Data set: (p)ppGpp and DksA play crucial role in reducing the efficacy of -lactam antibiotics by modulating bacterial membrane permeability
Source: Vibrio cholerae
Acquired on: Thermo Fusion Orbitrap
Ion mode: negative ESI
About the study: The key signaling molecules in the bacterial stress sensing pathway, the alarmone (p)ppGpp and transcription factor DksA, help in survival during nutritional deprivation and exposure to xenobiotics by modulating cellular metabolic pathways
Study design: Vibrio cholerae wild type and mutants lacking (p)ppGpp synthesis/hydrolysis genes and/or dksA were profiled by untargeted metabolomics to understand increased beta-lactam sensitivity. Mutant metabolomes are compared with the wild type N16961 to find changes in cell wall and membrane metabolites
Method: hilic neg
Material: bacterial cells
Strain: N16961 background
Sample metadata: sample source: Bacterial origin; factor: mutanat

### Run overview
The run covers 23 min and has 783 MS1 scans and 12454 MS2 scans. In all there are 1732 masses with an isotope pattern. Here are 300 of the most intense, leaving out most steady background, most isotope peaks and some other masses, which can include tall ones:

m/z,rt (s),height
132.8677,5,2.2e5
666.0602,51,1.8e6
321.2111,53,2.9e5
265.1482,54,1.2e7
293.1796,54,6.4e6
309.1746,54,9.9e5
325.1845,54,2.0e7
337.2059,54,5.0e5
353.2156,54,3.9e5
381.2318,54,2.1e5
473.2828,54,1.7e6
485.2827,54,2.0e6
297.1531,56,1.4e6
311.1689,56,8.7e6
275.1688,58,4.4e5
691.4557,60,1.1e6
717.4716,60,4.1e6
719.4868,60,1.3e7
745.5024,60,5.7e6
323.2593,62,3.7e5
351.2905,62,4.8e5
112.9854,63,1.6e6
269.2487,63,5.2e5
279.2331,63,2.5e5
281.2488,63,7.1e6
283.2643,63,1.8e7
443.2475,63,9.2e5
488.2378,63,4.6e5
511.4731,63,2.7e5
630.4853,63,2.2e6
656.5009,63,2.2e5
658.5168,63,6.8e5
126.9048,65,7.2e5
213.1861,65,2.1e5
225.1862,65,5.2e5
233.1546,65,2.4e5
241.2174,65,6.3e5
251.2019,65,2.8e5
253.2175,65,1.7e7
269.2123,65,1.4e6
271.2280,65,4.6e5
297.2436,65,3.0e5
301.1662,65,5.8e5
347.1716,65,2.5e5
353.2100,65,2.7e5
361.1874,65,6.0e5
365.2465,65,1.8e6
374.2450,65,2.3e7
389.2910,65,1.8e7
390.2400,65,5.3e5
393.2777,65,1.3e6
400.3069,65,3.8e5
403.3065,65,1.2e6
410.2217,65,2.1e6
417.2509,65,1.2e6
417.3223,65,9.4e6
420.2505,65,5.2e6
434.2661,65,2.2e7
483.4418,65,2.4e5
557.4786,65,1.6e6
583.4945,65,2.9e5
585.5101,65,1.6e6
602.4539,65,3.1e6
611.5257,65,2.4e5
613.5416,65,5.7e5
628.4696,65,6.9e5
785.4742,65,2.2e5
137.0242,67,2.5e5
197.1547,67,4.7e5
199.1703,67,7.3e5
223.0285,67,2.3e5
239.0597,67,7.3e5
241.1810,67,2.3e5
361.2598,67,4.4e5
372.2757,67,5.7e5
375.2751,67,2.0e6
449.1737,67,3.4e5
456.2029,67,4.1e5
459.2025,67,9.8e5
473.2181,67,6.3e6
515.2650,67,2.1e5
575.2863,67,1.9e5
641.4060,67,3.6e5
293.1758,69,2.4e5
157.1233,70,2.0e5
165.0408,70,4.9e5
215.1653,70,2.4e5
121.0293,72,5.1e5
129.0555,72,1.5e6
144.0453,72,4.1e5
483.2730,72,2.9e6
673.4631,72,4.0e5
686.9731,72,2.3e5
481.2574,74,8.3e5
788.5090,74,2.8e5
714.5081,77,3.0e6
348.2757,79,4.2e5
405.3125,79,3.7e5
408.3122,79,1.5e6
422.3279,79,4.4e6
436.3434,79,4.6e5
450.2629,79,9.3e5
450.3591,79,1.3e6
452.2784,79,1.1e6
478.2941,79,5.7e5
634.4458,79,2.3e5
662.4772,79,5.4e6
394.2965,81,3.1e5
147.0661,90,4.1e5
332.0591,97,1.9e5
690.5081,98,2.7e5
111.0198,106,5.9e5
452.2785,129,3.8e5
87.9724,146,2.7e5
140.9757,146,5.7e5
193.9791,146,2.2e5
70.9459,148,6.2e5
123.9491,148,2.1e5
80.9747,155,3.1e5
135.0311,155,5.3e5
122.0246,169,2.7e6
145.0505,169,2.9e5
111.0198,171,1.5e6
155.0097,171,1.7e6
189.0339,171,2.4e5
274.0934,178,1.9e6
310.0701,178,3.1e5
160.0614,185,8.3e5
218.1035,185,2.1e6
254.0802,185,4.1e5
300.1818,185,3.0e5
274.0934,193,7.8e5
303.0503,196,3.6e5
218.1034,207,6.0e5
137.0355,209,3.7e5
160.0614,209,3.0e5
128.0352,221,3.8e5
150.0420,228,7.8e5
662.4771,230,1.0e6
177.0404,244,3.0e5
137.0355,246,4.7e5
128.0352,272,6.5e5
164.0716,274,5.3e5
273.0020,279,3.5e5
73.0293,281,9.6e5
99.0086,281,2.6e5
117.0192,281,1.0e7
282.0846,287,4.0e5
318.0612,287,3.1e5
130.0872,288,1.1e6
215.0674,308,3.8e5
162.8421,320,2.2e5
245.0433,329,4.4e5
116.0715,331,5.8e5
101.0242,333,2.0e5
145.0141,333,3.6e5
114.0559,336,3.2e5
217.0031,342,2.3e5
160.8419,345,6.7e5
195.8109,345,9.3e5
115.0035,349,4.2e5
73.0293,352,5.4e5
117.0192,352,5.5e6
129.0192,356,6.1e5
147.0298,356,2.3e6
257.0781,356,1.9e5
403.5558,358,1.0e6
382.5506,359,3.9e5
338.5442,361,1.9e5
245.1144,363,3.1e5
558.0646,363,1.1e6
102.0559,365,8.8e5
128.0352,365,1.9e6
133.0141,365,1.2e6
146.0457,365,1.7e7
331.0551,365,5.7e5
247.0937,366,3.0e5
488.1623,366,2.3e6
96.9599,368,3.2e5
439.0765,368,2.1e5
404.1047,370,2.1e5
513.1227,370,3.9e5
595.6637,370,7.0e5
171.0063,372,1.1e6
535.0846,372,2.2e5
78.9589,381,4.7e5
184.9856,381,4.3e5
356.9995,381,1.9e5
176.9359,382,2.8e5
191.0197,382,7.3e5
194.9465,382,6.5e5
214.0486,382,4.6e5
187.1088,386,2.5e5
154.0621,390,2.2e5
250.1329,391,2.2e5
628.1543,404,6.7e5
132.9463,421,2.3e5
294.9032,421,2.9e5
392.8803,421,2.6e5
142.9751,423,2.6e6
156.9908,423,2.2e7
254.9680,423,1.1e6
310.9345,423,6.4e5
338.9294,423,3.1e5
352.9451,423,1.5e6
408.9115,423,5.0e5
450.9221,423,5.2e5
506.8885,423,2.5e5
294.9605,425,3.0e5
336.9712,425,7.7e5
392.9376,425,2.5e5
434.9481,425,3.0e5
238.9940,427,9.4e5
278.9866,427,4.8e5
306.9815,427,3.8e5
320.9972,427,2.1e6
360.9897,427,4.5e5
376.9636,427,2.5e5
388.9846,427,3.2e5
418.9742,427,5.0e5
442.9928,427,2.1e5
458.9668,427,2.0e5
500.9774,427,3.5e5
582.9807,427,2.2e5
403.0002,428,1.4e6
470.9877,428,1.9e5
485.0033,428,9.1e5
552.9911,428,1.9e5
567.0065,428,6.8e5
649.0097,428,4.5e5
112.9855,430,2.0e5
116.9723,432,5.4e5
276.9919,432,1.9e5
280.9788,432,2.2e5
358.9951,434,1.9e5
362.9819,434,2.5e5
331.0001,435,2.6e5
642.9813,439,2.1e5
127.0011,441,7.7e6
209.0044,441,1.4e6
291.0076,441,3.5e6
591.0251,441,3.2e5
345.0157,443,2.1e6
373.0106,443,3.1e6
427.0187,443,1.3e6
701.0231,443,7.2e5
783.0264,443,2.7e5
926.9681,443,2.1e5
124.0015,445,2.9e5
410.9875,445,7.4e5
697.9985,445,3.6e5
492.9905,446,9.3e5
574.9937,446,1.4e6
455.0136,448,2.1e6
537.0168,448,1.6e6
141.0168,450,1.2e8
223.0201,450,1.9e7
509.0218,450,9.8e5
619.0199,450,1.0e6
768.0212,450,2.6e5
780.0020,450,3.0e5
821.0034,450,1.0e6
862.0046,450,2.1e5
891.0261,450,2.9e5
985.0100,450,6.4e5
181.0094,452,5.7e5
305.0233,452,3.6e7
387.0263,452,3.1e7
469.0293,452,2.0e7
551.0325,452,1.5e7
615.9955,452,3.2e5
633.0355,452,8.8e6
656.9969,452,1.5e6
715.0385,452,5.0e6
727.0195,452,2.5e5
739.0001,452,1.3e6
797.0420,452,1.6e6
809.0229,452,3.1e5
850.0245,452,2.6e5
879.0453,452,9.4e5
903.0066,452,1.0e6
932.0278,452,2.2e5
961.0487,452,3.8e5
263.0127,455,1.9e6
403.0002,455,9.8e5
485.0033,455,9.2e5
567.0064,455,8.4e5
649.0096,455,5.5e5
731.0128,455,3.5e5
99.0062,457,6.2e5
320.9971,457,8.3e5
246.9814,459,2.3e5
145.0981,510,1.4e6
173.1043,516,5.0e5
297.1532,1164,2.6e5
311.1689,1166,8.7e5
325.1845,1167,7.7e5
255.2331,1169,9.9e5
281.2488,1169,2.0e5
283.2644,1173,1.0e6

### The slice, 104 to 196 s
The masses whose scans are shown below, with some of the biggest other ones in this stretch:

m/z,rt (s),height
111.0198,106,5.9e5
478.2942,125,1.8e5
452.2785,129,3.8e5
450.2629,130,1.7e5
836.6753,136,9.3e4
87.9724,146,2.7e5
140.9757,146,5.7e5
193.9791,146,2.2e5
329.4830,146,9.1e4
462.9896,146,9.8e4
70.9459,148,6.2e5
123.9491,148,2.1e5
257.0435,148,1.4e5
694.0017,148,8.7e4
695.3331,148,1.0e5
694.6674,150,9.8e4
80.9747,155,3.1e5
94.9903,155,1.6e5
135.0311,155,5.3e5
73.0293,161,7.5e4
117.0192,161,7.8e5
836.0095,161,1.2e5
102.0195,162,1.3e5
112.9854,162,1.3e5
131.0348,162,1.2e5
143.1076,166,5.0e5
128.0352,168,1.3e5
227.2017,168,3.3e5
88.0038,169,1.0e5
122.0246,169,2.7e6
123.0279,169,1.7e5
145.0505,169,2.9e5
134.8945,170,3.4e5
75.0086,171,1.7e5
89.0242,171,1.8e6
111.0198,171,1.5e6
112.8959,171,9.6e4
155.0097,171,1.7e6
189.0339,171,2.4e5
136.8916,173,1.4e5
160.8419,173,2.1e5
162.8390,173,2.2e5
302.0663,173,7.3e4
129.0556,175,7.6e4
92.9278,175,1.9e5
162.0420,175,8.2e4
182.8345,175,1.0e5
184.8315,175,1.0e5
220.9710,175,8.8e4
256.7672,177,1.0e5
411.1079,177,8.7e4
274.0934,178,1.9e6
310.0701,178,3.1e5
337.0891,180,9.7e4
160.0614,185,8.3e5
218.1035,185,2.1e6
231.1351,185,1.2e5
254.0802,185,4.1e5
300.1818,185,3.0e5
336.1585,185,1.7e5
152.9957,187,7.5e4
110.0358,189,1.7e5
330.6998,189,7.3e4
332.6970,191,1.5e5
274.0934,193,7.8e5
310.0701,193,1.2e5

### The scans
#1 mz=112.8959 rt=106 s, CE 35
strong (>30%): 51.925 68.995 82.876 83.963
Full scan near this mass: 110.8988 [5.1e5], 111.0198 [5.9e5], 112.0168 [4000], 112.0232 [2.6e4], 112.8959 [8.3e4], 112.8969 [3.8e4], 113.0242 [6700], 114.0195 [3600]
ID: Reads as inorganic or metal-containing ion. (p = 0.65)

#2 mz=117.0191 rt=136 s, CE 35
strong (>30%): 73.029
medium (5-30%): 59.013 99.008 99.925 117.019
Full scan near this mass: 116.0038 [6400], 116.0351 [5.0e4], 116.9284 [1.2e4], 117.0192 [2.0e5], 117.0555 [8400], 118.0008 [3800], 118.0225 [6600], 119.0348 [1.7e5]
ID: Mass differences fit CO2 to 73.029. [M-H]- of C4H6O4, probably Succinic acid, O=C(O)CCC(=O)O. (p = 0.77).
Candidates for C4H6O4 [M-H]-, with the chance of each: Succinic acid, O=C(O)CCC(=O)O: 77%; not listed: 23%

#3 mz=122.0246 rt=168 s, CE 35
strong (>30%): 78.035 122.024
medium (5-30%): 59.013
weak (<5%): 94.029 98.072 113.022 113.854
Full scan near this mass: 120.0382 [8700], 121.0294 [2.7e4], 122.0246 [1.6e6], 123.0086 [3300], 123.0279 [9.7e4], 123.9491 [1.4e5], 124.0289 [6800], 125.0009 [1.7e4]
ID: Mass differences fit CO2 to 78.035. [M-H]- of C6H5NO2; best candidate, uncertain: nicotinic acid, O=C(O)c1cccnc1. (p = 0.52).
Candidates for C6H5NO2 [M-H]-, with the chance of each: nicotinic acid, O=C(O)c1cccnc1: 52%; Isonicotinic acid, O=C(O)c1ccncc1: 6%; 2-hydroxyazepin-4-one, O=c1cccnc(O)c1: 6%; not listed: 36%

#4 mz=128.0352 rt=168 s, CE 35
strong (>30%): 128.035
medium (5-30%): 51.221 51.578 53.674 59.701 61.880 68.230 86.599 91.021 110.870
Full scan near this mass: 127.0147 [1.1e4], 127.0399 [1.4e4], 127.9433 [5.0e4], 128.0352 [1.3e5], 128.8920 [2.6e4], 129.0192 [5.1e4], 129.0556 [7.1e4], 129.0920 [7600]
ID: Ion formula C5H6NO3-; adduct and structure open. This scan alone may not settle the call. Some main peaks are unassigned, so the spectrum may be mixed.

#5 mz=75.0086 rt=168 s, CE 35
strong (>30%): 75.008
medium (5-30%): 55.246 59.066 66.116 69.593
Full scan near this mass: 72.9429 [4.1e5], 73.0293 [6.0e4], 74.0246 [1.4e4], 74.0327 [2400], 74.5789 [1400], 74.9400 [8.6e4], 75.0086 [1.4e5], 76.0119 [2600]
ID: Ion formula C2H3O3-; adduct and structure open. This scan alone may not settle the call.

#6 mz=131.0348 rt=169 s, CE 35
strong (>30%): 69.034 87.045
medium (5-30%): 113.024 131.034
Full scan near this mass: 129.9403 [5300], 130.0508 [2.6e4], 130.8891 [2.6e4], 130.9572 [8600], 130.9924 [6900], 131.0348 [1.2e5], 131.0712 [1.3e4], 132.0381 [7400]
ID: Mass differences fit CO2 to 87.045. [M-H]- of C5H8O4; best candidate, uncertain: Glutaric acid, O=C(O)CCCC(=O)O. (p = 0.65).
Candidates for C5H8O4 [M-H]-, with the chance of each: Glutaric acid, O=C(O)CCCC(=O)O: 65%; Methylsuccinic acid, CC(CC(=O)O)C(=O)O: 4%; 2-hydroxy-2-methyl-3-oxobutanoic acid, CC(=O)C(C)(O)C(=O)O: 3%; not listed: 28%

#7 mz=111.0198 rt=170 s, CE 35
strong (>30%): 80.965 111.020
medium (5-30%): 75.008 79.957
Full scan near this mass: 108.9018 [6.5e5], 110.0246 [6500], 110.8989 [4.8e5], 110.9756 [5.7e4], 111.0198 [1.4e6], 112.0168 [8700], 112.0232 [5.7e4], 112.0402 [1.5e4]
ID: Ion formula C4H3N2O2-; adduct and structure open. This scan alone may not settle the call. Some main peaks are unassigned, so the spectrum may be mixed.

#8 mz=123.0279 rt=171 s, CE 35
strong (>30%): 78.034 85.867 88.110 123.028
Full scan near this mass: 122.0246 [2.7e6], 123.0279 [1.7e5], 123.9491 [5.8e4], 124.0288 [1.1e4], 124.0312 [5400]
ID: Tentative composition C6H4NO2-. The selected precursor is its M+1 isotope peak. (p = 0.70)

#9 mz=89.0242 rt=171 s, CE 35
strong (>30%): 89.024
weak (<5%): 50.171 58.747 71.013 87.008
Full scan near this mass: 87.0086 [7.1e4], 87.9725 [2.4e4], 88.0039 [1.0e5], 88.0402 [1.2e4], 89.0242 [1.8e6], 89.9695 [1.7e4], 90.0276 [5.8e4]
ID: Mass differences fit H2O to 71.013. [M-H]- of C3H6O3, probably Lactic acid, CC(O)C(=O)O.

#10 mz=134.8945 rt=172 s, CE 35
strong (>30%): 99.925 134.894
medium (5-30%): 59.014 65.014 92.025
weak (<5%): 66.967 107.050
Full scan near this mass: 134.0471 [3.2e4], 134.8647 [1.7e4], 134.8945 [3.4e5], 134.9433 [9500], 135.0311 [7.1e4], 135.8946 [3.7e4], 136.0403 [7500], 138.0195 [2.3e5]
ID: Unknown.

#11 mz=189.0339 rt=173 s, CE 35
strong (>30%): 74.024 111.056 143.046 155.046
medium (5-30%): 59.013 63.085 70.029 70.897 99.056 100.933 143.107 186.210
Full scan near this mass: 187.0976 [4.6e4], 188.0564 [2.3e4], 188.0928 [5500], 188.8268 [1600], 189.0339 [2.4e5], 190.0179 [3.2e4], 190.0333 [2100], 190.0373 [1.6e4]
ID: Ion formula C6H9N2O3S-; adduct and structure open. (p = 1.00) Class: Carboxylic acids and derivatives.

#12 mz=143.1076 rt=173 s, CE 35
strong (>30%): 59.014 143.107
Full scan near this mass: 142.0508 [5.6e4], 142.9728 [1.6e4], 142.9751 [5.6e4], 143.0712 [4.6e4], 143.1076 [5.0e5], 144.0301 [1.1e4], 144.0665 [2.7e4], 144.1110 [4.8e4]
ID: Likely formula C8H16O2 ([M-H]-, ion C8H15O2-). This scan alone may not settle the call. (p = 0.75).
Candidates for C8H16O2 [M-H]-, with the chance of each: Hexyl acetate, CCCCCCOC(C)=O: 22%; not listed: 78%

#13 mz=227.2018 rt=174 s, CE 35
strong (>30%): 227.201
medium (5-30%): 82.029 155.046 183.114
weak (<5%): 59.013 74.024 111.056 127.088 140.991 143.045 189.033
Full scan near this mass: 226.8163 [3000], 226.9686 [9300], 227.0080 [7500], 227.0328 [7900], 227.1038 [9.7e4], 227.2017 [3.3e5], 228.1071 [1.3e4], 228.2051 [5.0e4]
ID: Ion formula C14H27O2-; adduct and structure open. May be an in-source fragment.

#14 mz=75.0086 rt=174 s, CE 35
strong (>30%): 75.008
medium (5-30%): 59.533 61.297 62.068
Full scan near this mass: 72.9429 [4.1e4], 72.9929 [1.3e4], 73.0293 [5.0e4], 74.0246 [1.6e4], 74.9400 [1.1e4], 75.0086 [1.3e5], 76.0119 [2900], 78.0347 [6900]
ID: Ion formula C2H3O3-; adduct and structure open. This scan alone may not settle the call.

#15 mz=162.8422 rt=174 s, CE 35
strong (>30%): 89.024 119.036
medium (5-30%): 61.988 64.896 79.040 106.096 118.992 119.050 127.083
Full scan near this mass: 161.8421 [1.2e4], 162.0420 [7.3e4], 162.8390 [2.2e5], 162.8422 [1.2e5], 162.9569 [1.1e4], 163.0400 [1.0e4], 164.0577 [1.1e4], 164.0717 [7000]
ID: Unassigned. The spectrum may be mixed.

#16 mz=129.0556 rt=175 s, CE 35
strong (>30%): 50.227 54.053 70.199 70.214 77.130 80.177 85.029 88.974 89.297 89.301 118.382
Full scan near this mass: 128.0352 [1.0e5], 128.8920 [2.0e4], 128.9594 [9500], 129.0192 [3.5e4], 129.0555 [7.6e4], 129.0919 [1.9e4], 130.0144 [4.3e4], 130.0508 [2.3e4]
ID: Tentative composition C6H9O3-. Some main peaks are unassigned, so the spectrum may be mixed. The spectrum may be mixed.

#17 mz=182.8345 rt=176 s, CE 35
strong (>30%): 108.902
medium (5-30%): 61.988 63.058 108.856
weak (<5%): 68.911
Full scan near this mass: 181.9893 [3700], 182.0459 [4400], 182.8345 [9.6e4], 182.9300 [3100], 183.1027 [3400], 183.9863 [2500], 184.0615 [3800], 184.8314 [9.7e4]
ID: Reads as inorganic or metal-containing ion. (p = 0.65)

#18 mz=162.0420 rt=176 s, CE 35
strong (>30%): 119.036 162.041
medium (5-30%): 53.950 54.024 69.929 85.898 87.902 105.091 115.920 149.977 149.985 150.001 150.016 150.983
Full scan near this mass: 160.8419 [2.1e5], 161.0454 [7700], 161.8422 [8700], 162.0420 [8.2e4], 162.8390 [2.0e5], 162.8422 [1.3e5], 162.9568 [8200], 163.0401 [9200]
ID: Mass differences fit HNCO to 119.036.

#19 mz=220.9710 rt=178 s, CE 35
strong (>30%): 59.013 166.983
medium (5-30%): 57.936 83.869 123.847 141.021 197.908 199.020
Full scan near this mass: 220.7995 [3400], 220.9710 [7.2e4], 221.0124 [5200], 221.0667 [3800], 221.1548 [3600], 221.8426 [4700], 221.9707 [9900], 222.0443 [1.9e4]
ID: Reads as inorganic or metal-containing ion. (p = 0.65)

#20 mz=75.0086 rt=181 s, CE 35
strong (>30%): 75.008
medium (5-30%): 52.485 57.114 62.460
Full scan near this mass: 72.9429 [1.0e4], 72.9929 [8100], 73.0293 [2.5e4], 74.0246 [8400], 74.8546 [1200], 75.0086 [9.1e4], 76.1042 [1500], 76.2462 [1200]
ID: Ion formula C2H3O3-; adduct and structure open. This scan alone may not settle the call.

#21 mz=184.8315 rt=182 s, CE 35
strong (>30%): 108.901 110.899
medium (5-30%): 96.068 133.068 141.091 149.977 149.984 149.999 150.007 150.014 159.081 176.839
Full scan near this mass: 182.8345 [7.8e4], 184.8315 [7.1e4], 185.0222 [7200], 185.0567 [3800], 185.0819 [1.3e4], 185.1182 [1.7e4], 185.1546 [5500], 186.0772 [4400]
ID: Reads as inorganic or metal-containing ion. (p = 0.80)

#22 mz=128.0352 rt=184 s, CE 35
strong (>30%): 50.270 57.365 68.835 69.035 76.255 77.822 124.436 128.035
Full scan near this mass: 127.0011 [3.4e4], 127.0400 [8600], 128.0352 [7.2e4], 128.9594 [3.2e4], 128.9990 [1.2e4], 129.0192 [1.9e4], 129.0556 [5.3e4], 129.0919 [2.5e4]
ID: Ion formula C5H6NO3-; adduct and structure open. This scan alone may not settle the call. Some main peaks are unassigned, so the spectrum may be mixed.

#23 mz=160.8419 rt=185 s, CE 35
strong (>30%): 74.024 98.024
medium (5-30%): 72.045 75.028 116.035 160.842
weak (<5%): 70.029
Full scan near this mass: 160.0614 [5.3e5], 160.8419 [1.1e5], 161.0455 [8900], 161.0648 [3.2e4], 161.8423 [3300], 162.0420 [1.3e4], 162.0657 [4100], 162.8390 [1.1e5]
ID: Not annotated.

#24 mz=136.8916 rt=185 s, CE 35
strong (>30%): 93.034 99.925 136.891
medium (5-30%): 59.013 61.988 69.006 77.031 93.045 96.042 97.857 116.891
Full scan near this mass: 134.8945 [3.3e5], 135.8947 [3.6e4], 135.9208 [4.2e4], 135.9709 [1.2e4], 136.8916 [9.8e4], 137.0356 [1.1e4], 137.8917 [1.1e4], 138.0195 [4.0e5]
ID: Unknown.

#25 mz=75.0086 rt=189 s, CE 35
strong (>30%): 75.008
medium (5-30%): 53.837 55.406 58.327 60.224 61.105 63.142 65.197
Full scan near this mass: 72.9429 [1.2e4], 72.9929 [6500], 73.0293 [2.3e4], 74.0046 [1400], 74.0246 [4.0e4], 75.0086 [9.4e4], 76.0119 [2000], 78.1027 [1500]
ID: Tentative composition C2H3O3-. This scan alone may not settle the call.

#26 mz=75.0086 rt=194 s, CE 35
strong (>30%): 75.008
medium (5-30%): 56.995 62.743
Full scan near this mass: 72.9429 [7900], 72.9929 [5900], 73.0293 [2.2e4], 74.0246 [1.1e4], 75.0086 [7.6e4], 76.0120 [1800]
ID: Ion formula C2H3O3-; adduct and structure open. May be an in-source fragment.

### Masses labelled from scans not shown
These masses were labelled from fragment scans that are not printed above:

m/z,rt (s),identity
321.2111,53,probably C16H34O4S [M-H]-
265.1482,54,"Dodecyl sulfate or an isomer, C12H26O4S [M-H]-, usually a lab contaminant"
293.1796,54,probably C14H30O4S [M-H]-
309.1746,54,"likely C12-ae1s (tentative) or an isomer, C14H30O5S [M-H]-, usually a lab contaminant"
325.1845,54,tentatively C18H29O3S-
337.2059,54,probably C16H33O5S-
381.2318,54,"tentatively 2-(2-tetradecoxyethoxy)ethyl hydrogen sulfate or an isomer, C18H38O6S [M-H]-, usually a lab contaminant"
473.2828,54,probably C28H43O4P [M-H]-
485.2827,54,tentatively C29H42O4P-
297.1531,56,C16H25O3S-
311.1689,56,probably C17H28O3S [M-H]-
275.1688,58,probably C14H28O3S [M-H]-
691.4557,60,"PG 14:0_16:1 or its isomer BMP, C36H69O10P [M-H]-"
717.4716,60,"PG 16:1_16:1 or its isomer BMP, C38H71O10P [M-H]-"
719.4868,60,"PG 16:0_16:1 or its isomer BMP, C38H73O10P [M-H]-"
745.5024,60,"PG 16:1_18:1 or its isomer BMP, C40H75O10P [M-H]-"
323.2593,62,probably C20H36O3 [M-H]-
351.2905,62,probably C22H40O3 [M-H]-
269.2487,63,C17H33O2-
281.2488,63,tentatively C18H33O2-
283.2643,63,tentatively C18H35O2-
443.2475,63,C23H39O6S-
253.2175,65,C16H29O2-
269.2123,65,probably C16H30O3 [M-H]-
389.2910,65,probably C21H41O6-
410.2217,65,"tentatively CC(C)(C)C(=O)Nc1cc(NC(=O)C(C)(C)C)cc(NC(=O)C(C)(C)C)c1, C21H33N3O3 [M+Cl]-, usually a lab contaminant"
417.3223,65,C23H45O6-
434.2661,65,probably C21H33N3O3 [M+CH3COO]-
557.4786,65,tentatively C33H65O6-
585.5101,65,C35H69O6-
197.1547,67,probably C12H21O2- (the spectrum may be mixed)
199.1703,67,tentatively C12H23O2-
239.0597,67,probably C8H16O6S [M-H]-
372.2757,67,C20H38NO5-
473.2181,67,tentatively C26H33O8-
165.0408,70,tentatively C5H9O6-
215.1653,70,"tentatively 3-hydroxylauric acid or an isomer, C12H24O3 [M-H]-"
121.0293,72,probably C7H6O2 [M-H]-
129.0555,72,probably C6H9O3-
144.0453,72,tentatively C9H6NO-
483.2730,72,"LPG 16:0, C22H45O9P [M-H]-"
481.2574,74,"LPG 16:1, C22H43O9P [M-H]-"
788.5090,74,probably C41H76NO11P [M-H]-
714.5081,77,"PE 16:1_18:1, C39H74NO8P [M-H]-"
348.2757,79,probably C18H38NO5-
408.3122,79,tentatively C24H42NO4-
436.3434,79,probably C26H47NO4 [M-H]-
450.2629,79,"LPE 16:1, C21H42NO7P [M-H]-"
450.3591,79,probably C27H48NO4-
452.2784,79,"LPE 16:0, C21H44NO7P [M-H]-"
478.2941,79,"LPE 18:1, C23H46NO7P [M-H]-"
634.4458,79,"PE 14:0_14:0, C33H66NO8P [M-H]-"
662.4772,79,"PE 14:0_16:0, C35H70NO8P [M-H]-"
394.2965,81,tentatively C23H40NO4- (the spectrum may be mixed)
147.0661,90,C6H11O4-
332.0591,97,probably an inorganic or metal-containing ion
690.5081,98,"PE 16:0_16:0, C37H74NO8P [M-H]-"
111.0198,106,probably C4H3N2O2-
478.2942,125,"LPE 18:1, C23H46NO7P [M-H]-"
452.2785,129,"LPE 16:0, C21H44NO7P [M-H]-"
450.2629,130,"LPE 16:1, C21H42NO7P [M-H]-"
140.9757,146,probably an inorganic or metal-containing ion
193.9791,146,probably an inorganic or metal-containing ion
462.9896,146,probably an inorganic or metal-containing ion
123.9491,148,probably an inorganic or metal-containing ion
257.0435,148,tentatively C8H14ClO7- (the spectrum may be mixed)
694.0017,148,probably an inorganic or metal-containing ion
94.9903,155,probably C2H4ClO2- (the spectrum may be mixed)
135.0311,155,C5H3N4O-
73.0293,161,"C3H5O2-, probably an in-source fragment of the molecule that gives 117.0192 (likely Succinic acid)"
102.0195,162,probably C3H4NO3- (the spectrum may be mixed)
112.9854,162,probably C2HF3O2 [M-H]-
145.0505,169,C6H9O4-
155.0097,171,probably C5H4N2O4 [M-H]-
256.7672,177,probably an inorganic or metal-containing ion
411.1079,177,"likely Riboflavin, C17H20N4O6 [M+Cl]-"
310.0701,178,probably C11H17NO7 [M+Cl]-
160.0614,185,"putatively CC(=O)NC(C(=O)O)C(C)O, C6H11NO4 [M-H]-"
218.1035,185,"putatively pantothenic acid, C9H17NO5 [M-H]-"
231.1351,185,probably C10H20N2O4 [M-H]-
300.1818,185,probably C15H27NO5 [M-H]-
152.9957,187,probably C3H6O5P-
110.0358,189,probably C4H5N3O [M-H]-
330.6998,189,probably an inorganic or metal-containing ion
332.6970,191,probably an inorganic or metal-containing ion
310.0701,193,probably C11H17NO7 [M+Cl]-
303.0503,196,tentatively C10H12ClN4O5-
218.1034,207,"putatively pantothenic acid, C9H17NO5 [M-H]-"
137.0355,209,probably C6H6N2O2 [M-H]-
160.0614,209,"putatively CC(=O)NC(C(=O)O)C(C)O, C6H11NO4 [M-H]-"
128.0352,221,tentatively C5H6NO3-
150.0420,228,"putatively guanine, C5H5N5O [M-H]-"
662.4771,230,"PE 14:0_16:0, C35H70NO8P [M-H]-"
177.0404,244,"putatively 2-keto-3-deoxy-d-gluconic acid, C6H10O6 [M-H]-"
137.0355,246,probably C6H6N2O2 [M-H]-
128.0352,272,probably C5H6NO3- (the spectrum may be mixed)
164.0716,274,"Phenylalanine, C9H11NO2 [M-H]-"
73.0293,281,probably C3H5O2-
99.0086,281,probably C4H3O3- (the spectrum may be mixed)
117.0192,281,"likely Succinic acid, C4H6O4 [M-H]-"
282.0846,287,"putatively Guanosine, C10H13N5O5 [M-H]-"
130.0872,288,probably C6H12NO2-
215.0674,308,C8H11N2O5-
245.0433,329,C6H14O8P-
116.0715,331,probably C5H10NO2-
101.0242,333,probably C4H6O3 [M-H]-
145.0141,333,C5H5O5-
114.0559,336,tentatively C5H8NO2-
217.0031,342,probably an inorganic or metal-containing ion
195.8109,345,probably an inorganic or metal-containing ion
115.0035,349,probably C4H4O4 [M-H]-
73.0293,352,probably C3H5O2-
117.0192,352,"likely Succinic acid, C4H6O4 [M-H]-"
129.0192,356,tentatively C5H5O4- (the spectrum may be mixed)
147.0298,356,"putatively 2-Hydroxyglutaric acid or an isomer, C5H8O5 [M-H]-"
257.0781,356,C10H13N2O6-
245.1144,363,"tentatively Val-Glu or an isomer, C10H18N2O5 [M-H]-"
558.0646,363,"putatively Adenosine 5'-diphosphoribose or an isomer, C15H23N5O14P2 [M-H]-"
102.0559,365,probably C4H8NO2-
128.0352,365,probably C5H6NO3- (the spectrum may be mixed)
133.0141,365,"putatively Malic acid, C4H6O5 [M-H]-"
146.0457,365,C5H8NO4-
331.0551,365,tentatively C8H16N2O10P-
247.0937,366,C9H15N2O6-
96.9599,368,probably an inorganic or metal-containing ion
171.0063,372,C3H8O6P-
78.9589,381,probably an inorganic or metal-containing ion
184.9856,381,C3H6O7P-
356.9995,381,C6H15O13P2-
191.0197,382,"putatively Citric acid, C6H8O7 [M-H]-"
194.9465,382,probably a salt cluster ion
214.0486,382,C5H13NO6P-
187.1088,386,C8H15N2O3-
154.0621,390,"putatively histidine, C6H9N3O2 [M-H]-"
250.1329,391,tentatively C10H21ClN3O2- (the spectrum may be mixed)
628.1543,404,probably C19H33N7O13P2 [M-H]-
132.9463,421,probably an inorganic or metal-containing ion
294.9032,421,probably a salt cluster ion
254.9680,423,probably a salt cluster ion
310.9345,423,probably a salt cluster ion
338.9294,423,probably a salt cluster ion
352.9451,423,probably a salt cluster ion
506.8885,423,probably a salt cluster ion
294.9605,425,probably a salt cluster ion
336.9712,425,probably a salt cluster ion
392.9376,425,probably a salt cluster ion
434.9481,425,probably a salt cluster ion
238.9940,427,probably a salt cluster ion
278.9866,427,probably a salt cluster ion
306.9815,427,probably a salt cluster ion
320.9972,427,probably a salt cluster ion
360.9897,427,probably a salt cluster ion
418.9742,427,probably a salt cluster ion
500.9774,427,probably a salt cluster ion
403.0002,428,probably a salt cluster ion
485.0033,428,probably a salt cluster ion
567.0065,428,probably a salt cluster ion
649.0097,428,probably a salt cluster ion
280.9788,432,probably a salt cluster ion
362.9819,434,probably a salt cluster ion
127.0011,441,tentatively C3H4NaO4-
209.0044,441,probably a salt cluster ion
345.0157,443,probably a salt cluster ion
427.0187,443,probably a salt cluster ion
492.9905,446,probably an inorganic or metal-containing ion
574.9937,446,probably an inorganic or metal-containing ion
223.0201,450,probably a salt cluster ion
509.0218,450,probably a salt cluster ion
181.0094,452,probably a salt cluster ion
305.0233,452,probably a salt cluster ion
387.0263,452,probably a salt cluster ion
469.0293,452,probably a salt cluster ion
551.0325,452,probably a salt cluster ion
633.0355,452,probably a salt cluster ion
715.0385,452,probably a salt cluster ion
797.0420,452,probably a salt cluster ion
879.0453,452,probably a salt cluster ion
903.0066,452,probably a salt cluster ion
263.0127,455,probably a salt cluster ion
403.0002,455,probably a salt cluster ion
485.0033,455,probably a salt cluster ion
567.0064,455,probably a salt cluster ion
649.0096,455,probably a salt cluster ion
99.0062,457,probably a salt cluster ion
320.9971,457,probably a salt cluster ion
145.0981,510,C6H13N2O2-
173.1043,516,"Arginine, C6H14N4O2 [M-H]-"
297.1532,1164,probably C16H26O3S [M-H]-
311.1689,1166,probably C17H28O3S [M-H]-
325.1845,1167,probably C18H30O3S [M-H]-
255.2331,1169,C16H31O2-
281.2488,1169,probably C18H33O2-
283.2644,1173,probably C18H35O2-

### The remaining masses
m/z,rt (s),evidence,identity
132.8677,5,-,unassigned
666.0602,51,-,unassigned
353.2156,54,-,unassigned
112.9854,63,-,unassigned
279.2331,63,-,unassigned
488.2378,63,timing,"probably [M+CF3COO]- of the molecule that gives 410.2217 (C21H33N3O3), usually a lab contaminant"
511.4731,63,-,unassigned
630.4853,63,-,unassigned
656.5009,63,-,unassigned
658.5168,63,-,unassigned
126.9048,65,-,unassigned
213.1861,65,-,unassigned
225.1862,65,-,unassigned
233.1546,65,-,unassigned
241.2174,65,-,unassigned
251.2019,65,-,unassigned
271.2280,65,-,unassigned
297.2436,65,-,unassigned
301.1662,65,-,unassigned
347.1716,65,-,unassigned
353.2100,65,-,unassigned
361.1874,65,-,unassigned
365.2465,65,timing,probably [M+Cl]- of the molecule that gives 389.2910 (C19H38O4)
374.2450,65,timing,"probably [M-H]- of the molecule that gives 410.2217 (C21H33N3O3), usually a lab contaminant"
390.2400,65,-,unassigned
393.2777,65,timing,probably [M+Cl]- of the molecule that gives 417.3223 (C21H42O4)
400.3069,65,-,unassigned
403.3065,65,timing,probably [M+HCOO]- of the molecule that gives 417.3223 (C21H42O4)
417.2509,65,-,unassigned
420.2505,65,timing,"probably [M+HCOO]- of the molecule that gives 410.2217 (C21H33N3O3), usually a lab contaminant"
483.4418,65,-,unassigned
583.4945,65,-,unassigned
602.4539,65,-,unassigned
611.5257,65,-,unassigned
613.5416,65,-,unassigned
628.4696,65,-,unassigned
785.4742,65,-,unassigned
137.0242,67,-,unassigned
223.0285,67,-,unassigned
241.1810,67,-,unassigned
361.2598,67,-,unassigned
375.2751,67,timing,probably [M+HCOO]- of the molecule that gives 389.2910 (C19H38O4)
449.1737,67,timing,probably [M+Cl]- of the molecule that gives 473.2181 (tentatively C24H30O6)
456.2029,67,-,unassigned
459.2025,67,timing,probably [M+HCOO]- of the molecule that gives 473.2181 (tentatively C24H30O6)
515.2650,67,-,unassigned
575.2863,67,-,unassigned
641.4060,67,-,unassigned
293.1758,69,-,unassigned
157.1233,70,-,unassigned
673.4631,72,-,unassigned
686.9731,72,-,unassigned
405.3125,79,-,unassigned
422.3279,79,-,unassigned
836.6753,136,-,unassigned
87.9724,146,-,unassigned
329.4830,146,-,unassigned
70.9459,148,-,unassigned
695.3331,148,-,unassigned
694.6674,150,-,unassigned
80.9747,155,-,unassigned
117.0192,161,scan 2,"likely Succinic acid, C4H6O4 [M-H]-"
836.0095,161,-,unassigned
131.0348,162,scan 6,"tentatively Glutaric acid, C5H8O4 [M-H]-"
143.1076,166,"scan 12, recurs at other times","probably C8H16O2 [M-H]- (perhaps background, or a peak's tail)"
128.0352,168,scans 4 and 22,probably C5H6NO3- (the spectrum may be mixed)
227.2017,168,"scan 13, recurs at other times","probably C14H27O2- (perhaps background, or a peak's tail)"
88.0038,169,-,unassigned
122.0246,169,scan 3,"tentatively nicotinic acid, C6H5NO2 [M-H]-"
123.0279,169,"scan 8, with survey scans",probably an isotope peak of 122.0246
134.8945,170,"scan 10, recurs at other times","unassigned (perhaps background, or a peak's tail)"
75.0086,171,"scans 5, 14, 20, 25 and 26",probably C2H3O3-
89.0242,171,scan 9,"likely Lactic acid, C3H6O3 [M-H]-"
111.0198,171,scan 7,probably C4H3N2O2- (the spectrum may be mixed)
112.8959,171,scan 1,probably an inorganic or metal-containing ion
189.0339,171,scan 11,C6H9N2O3S-
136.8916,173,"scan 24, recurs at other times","unassigned (perhaps background, or a peak's tail)"
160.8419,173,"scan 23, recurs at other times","unassigned (perhaps background, or a peak's tail)"
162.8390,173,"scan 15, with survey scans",probably an isotope peak of 160.8419
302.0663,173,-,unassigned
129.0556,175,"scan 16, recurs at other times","tentatively C6H9O3- (the spectrum may be mixed) (perhaps background, or a peak's tail)"
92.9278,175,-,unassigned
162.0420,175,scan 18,unassigned
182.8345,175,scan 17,probably an inorganic or metal-containing ion
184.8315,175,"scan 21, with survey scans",probably an isotope peak of 182.8345
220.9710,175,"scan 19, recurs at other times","probably an inorganic or metal-containing ion (perhaps background, or a peak's tail)"
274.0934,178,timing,probably [M-H]- of the molecule that gives 310.0701 (C11H17NO7)
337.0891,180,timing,probably [M+NO3]- of the molecule that gives 310.0701 (C11H17NO7)
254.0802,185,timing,probably [M+Cl]- of the molecule that gives 218.1035 (putatively pantothenic acid)
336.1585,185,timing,probably [M+Cl]- of the molecule that gives 300.1818 (C15H27NO5)
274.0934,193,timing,probably [M-H]- of the molecule that gives 310.0701 (C11H17NO7)
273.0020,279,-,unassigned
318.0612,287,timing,probably [M+Cl]- of the molecule that gives 282.0846 (putatively Guanosine)
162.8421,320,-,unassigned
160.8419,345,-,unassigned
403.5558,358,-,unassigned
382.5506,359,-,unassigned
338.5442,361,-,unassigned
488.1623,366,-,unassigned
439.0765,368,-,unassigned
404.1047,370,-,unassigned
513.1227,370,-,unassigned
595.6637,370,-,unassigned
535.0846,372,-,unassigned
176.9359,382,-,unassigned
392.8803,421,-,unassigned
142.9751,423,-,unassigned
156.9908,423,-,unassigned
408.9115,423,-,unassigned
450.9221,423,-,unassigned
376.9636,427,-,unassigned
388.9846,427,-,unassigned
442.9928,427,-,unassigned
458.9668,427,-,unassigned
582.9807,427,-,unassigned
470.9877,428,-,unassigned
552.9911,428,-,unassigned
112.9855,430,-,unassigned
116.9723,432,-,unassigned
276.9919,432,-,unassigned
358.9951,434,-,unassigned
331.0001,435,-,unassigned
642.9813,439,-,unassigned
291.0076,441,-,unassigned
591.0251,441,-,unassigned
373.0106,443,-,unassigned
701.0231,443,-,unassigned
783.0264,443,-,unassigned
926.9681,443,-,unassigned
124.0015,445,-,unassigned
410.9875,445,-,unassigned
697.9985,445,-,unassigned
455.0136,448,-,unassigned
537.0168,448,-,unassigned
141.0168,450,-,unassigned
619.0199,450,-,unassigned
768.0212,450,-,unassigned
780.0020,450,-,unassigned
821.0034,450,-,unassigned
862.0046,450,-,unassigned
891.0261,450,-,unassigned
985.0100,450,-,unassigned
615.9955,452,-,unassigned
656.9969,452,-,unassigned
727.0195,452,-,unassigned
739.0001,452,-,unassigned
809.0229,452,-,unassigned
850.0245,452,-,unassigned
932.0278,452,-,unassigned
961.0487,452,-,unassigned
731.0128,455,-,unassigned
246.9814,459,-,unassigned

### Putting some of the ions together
- At 65 s, 4 masses probably come from one molecule, tentatively CC(C)(C)C(=O)Nc1cc(NC(=O)C(C)(C)C)cc(NC(=O)C(C)(C)C)c1 (C21H33N3O3), usually a lab contaminant: 410.2217 [M+Cl]-, 374.2450 [M-H]-, 420.2505 [M+HCOO]- and 488.2378 [M+CF3COO]-.
- At 65 s, 3 masses probably come from one molecule, C19H38O4: 389.2910 [M+CH3COO]-, 375.2751 [M+HCOO]- and 365.2465 [M+Cl]-.
- At 65 s, 3 masses probably come from one molecule, C21H42O4: 417.3223 [M+CH3COO]-, 403.3065 [M+HCOO]- and 393.2777 [M+Cl]-.
- At 67 s, 3 masses probably come from one molecule, C24H30O6: 473.2181 [M+CH3COO]-, 459.2025 [M+HCOO]- and 449.1737 [M+Cl]-.
- At 161 s, 2 masses probably come from one molecule, likely Succinic acid (C4H6O4): 117.0192 [M-H]- and 73.0293 fragment.
- At 178 s, 3 masses probably come from one molecule, C11H17NO7: 310.0701 [M+Cl]-, 274.0934 [M-H]- and 337.0891 [M+NO3]-.
- At 185 s, 2 masses probably come from one molecule, putatively pantothenic acid (C9H17NO5): 218.1035 [M-H]- and 254.0802 [M+Cl]-.
- At 185 s, 2 masses probably come from one molecule, C15H27NO5: 300.1818 [M-H]- and 336.1585 [M+Cl]-.
- At 193 s, 2 masses probably come from one molecule, C11H17NO7: 310.0701 [M+Cl]- and 274.0934 [M-H]-.
- At 287 s, 2 masses probably come from one molecule, putatively Guanosine (C10H13N5O5): 282.0846 [M-H]- and 318.0612 [M+Cl]-.